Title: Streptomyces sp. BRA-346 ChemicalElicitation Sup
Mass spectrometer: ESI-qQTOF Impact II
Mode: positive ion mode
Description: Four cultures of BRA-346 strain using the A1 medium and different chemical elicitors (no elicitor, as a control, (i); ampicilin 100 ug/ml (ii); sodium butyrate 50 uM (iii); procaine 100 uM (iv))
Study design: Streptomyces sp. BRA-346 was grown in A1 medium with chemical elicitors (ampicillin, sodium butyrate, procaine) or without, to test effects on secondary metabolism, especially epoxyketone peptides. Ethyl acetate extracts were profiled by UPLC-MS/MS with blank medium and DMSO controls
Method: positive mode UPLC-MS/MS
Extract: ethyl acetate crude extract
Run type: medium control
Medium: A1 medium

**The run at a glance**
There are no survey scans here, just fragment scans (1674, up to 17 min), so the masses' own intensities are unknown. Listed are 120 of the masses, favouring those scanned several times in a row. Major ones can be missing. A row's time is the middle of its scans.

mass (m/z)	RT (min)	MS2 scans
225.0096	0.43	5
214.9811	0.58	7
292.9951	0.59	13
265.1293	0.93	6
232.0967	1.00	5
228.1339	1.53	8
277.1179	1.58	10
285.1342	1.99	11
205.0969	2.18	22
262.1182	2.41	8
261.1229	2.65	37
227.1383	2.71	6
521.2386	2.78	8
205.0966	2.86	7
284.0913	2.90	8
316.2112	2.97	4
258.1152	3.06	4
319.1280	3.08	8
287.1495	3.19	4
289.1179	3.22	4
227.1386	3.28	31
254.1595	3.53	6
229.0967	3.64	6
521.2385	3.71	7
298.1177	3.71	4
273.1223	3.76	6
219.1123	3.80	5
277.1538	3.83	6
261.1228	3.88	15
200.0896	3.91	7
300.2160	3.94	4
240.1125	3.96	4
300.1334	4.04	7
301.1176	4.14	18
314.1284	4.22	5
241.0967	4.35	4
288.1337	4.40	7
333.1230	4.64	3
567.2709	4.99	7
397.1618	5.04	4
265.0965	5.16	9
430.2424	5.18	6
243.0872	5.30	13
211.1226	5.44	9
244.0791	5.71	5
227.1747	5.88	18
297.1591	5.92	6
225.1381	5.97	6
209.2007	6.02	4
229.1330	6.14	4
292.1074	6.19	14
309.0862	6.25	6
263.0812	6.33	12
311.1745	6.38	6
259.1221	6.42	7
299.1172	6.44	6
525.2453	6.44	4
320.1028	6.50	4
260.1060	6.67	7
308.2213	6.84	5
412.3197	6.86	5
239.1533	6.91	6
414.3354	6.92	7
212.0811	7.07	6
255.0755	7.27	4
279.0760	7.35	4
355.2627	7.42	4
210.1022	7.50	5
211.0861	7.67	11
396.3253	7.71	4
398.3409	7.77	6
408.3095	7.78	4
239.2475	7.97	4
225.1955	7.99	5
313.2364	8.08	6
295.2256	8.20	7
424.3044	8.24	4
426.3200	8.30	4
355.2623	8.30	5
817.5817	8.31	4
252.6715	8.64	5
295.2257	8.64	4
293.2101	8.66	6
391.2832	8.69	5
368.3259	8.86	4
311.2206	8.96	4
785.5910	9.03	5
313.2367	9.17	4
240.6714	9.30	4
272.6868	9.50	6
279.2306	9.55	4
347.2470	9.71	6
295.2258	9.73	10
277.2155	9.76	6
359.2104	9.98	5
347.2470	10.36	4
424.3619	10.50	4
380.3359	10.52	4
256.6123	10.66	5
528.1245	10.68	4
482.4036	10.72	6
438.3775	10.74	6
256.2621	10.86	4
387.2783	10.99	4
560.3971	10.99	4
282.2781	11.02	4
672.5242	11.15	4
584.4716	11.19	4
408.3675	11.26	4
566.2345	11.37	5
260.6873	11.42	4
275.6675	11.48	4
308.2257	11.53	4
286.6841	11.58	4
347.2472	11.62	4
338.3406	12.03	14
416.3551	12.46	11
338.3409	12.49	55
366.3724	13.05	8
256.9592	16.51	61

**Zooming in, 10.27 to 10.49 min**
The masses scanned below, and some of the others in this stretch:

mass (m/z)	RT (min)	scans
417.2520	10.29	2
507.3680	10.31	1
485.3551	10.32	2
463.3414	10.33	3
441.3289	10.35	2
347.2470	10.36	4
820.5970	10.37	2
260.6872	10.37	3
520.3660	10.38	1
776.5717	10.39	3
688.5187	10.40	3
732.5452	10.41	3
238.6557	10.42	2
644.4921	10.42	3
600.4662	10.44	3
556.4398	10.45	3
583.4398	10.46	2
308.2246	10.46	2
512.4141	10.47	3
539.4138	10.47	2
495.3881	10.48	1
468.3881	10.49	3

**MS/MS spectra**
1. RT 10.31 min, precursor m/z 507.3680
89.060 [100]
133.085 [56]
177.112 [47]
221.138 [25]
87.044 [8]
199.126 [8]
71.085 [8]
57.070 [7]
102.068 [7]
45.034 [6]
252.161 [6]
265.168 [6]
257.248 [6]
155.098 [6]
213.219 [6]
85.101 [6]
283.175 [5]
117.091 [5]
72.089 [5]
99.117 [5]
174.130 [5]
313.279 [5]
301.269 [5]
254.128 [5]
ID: By mass alone: 89.060 C4H9O2+, 87.044 C4H7O2+, 71.085 C5H11+, 57.070 C4H9+, 45.034 C2H5O+. Possible markers: 89.060 (polyethylene glycol unit).

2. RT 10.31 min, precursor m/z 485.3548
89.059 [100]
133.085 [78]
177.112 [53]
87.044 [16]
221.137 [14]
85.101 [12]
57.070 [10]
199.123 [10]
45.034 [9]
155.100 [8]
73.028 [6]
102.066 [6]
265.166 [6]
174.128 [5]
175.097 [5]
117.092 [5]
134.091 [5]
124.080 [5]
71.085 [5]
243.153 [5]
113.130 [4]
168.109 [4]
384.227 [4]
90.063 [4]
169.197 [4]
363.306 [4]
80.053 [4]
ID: By mass alone: 133.085 C6H13O3+, 89.059 C4H9O2+, 87.044 C4H7O2+, 85.101 C6H13+, 57.070 C4H9+. Possible markers: 133.085 (polyethylene glycol unit), 89.059 (polyethylene glycol unit).

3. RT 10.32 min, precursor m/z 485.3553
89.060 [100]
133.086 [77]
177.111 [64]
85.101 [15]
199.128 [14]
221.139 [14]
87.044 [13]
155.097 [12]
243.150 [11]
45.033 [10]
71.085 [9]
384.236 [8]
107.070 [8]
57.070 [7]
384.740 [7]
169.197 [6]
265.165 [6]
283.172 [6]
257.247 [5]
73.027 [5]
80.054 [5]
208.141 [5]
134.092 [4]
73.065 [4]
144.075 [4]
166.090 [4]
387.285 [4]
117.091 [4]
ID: By mass alone: 133.086 C6H13O3+, 89.060 C4H9O2+, 87.044 C4H7O2+, 85.101 C6H13+, 45.033 C2H5O+. Possible markers: 133.086 (polyethylene glycol unit), 89.060 (polyethylene glycol unit).

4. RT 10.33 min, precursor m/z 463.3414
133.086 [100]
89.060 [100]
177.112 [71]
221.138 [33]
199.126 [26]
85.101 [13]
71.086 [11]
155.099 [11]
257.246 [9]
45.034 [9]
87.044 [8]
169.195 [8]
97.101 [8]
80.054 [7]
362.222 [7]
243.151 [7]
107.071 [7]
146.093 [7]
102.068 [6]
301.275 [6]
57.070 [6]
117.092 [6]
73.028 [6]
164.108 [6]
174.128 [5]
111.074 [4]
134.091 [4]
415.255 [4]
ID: By mass alone: 133.086 C6H13O3+, 89.060 C4H9O2+, 85.101 C6H13+, 71.086 C5H11+, 45.034 C2H5O+. Possible markers: 133.086 (polyethylene glycol unit), 89.060 (polyethylene glycol unit).

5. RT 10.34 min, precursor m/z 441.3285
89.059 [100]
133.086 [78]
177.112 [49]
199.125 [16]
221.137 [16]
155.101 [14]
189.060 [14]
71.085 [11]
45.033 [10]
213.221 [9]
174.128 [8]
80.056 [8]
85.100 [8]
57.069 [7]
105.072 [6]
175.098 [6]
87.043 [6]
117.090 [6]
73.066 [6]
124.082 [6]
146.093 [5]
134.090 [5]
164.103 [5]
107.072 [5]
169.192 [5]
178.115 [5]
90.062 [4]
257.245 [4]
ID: By mass alone: 174.128 C12H16N+, 89.059 C4H9O2+, 85.100 C6H13+, 71.085 C5H11+, 45.033 C2H5O+. Possible markers: 89.059 (polyethylene glycol unit).

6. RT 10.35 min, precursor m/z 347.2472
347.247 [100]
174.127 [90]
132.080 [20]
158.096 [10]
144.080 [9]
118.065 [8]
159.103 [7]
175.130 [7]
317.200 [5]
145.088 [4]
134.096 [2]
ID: C24H31N2+: either [2M+H]+ of C12H15N, whose ion is the main fragment, or one molecule of that size.

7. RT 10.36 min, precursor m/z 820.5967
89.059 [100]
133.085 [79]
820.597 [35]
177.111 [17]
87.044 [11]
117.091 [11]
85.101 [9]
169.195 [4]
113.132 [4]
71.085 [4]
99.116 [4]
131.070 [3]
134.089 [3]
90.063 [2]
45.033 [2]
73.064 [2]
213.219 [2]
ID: Likely formula C40H82O15 ([M+NH4]+, ion C40H86NO15+).

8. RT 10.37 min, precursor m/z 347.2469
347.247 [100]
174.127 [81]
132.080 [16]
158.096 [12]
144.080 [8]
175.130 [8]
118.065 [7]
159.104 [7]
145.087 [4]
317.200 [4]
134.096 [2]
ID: The ion at 174.127 would be the monomer if this is a proton-bound dimer. Candidate ion formulas, none certain: C24H31N2+ 0.85. Under C24H31N2+: assigned ions: 174.127 C12H16N+, 158.096 C11H12N+, 144.080 C10H10N+, 132.080 C9H10N+.

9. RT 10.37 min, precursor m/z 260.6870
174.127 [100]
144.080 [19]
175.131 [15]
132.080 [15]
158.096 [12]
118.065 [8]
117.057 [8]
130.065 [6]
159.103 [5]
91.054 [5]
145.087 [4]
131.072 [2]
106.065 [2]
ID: Not annotated.

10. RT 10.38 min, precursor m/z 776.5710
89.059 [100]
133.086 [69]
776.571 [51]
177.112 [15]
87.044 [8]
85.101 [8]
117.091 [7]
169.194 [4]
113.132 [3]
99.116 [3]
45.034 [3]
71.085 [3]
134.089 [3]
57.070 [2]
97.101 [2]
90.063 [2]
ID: Best ion formula, uncertain: C38H82NO14+. Likely class: Organooxygen compounds.
Possible structures for C38H78O14 [M+NH4]+ (probability):
CCCCCCCCCCCCOCCOCCOCCOCCOCCOCCOCCOCCOCCOCCOCCOCCOCCO, p=0.42
not listed, p=0.58

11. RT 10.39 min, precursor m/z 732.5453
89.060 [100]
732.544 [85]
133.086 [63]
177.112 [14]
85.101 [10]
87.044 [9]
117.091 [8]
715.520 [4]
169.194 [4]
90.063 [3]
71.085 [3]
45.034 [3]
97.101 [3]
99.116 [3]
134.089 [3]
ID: Tentatively CCCCCCCCCCCCOCCOCCOCCOCCOCCOCCOCCOCCOCCOCCOCCOCCO or a related isomer (C36H74O13, [M+NH4]+). Likely class: Organooxygen compounds.

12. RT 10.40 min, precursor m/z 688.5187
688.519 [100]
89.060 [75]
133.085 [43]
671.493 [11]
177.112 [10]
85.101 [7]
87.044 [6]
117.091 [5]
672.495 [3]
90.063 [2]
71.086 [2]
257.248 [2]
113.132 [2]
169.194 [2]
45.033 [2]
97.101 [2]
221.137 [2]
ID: Precursor loses NH3 to 671.493. Likely formula C34H70O12 ([M+NH4]+, ion C34H74NO12+). Likely class: Organooxygen compounds.
Possible structures for C34H70O12 [M+NH4]+ (probability):
CCCCCCCCCCCCOCCOCCOCCOCCOCCOCCOCCOCCOCCOCCOCCO, p=0.36
CCCCCCCCCCC(C)OCCOCCOCCOCCOCCOCCOCCOCCOCCOCCOCCO (in silico), p=0.04
not listed, p=0.60

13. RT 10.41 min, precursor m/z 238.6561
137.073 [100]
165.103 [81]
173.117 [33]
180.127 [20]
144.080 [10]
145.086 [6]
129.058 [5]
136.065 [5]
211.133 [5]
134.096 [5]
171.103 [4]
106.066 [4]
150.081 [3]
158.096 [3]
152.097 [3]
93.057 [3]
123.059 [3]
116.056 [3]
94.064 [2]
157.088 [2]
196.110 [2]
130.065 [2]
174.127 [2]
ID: Unassigned.

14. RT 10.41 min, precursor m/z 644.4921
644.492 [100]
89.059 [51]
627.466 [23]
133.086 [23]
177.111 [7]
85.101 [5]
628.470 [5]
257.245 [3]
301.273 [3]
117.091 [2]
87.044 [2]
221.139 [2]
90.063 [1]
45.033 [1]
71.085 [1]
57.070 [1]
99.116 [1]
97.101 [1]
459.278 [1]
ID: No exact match. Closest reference: Polidocanol, CCCCCCCCCCCCOCCOCCOCCOCCOCCOCCOCCOCCOCCO ([M+NH4]+ 600.4681), shifted by +44.0262 (+C2H4O). Formula C32H66O11, [M+NH4]+. The scaffold is a hypothesis.

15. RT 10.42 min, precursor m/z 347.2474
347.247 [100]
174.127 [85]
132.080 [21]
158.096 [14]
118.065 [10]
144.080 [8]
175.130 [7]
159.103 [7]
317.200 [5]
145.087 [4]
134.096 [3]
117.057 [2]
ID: Ion C24H31N2+. It halves on fragmentation, so it may be [2M+H]+ of C12H15N.

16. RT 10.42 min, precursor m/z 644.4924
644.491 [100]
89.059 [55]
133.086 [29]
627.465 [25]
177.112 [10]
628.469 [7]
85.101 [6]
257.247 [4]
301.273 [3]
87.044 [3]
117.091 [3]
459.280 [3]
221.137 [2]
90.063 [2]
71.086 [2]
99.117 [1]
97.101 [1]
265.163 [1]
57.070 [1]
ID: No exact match. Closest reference: Polidocanol, CCCCCCCCCCCCOCCOCCOCCOCCOCCOCCOCCOCCOCCO ([M+NH4]+ 600.4681), shifted by +44.0262 (+C2H4O). Formula C32H66O11, [M+NH4]+. The formula is firmer than the structure.

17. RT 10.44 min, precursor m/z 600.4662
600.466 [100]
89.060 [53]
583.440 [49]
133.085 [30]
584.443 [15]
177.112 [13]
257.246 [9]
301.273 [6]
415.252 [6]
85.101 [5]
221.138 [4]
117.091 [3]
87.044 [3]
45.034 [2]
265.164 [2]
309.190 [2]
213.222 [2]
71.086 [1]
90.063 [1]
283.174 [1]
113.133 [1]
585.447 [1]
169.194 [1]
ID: Neutral losses: H3N (ammonia) to 583.440. Formula C30H62O10, ion [M+NH4]+. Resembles Polidocanol (CCCCCCCCCCCCOCCOCCOCCOCCOCCOCCOCCOCCOCCO) but not peak for peak; possibly an isomer. The spectrum does not place double bonds or branches. Class: Organic oxygen compounds > Organooxygen compounds.

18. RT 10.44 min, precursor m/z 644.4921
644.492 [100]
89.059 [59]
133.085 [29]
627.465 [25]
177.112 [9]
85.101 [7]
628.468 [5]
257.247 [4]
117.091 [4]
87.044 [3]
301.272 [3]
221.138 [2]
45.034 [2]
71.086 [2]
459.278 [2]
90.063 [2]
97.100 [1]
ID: Precursor loses NH3 to 627.465. Tentatively CCCCCCCCCCCCOCCOCCOCCOCCOCCOCCOCCOCCOCCOCCO or a related isomer (C32H66O11, [M+NH4]+). Likely class: Organooxygen compounds.

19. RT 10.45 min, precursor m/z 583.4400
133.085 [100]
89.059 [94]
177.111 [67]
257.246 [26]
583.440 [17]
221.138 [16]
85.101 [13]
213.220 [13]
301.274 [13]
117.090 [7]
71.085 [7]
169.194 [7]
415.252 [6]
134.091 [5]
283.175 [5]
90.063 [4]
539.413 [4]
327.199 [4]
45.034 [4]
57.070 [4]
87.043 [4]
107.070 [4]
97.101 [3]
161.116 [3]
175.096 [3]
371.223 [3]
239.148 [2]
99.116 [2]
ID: Appears at about the same time as scan 17, and the two masses fit one molecule, C30H62O10, as [M+NH4]+ there and [M+H]+ here. Tentatively Polidocanol, CCCCCCCCCCCCOCCOCCOCCOCCOCCOCCOCCOCCOCCO or a related isomer (C30H62O10, [M+H]+). Likely class: Organooxygen compounds.

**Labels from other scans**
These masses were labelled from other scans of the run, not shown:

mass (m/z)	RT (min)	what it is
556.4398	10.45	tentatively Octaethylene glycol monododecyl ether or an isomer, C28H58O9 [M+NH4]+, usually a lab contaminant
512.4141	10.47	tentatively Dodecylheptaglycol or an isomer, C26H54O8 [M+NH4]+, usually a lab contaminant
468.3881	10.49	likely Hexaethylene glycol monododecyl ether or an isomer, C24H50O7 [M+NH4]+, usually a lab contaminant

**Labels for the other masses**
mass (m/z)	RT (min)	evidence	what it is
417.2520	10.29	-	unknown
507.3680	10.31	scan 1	unknown
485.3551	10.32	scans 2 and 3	unknown
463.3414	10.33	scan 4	unknown
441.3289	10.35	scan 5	unknown
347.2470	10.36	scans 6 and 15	C24H31N2+
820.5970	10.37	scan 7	probably C40H82O15 [M+NH4]+, in a PEG-type series, so probably a contaminant
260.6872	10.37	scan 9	unknown
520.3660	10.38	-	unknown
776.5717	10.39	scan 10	tentatively C38H82NO14+, in a PEG-type series, so probably a contaminant
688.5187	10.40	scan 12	probably C34H70O12 [M+NH4]+, in a PEG-type series, so probably a contaminant
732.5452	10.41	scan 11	tentatively CCCCCCCCCCCCOCCOCCOCCOCCOCCOCCOCCOCCOCCOCCOCCOCCO or an isomer, C36H74O13 [M+NH4]+, usually a lab contaminant
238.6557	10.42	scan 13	unknown
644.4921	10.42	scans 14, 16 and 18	tentatively CCCCCCCCCCCCOCCOCCOCCOCCOCCOCCOCCOCCOCCOCCO or an isomer, C32H66O11 [M+NH4]+, usually a lab contaminant
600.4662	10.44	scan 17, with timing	probably [M+NH4]+ of the molecule that gives 583.4398 (tentatively Polidocanol or an isomer), usually a lab contaminant
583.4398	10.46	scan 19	tentatively Polidocanol or an isomer, C30H62O10 [M+H]+, usually a lab contaminant
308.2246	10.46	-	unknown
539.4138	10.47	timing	probably [M+H]+ of the molecule that gives 556.4398 (tentatively Octaethylene glycol monododecyl ether or an isomer), usually a lab contaminant
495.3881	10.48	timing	probably [M+H]+ of the molecule that gives 512.4141 (tentatively Dodecylheptaglycol or an isomer), usually a lab contaminant

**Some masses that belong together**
- At 10.45 min, 2 masses probably come from one molecule, tentatively Octaethylene glycol monododecyl ether or an isomer (C28H58O9), usually a lab contaminant: 556.4398 [M+NH4]+ and 539.4138 [M+H]+.
- At 10.46 min, 2 masses probably come from one molecule, tentatively Polidocanol or an isomer (C30H62O10), usually a lab contaminant: 583.4398 [M+H]+ and 600.4662 [M+NH4]+.
- At 10.47 min, 2 masses probably come from one molecule, tentatively Dodecylheptaglycol or an isomer (C26H54O8), usually a lab contaminant: 512.4141 [M+NH4]+ and 495.3881 [M+H]+.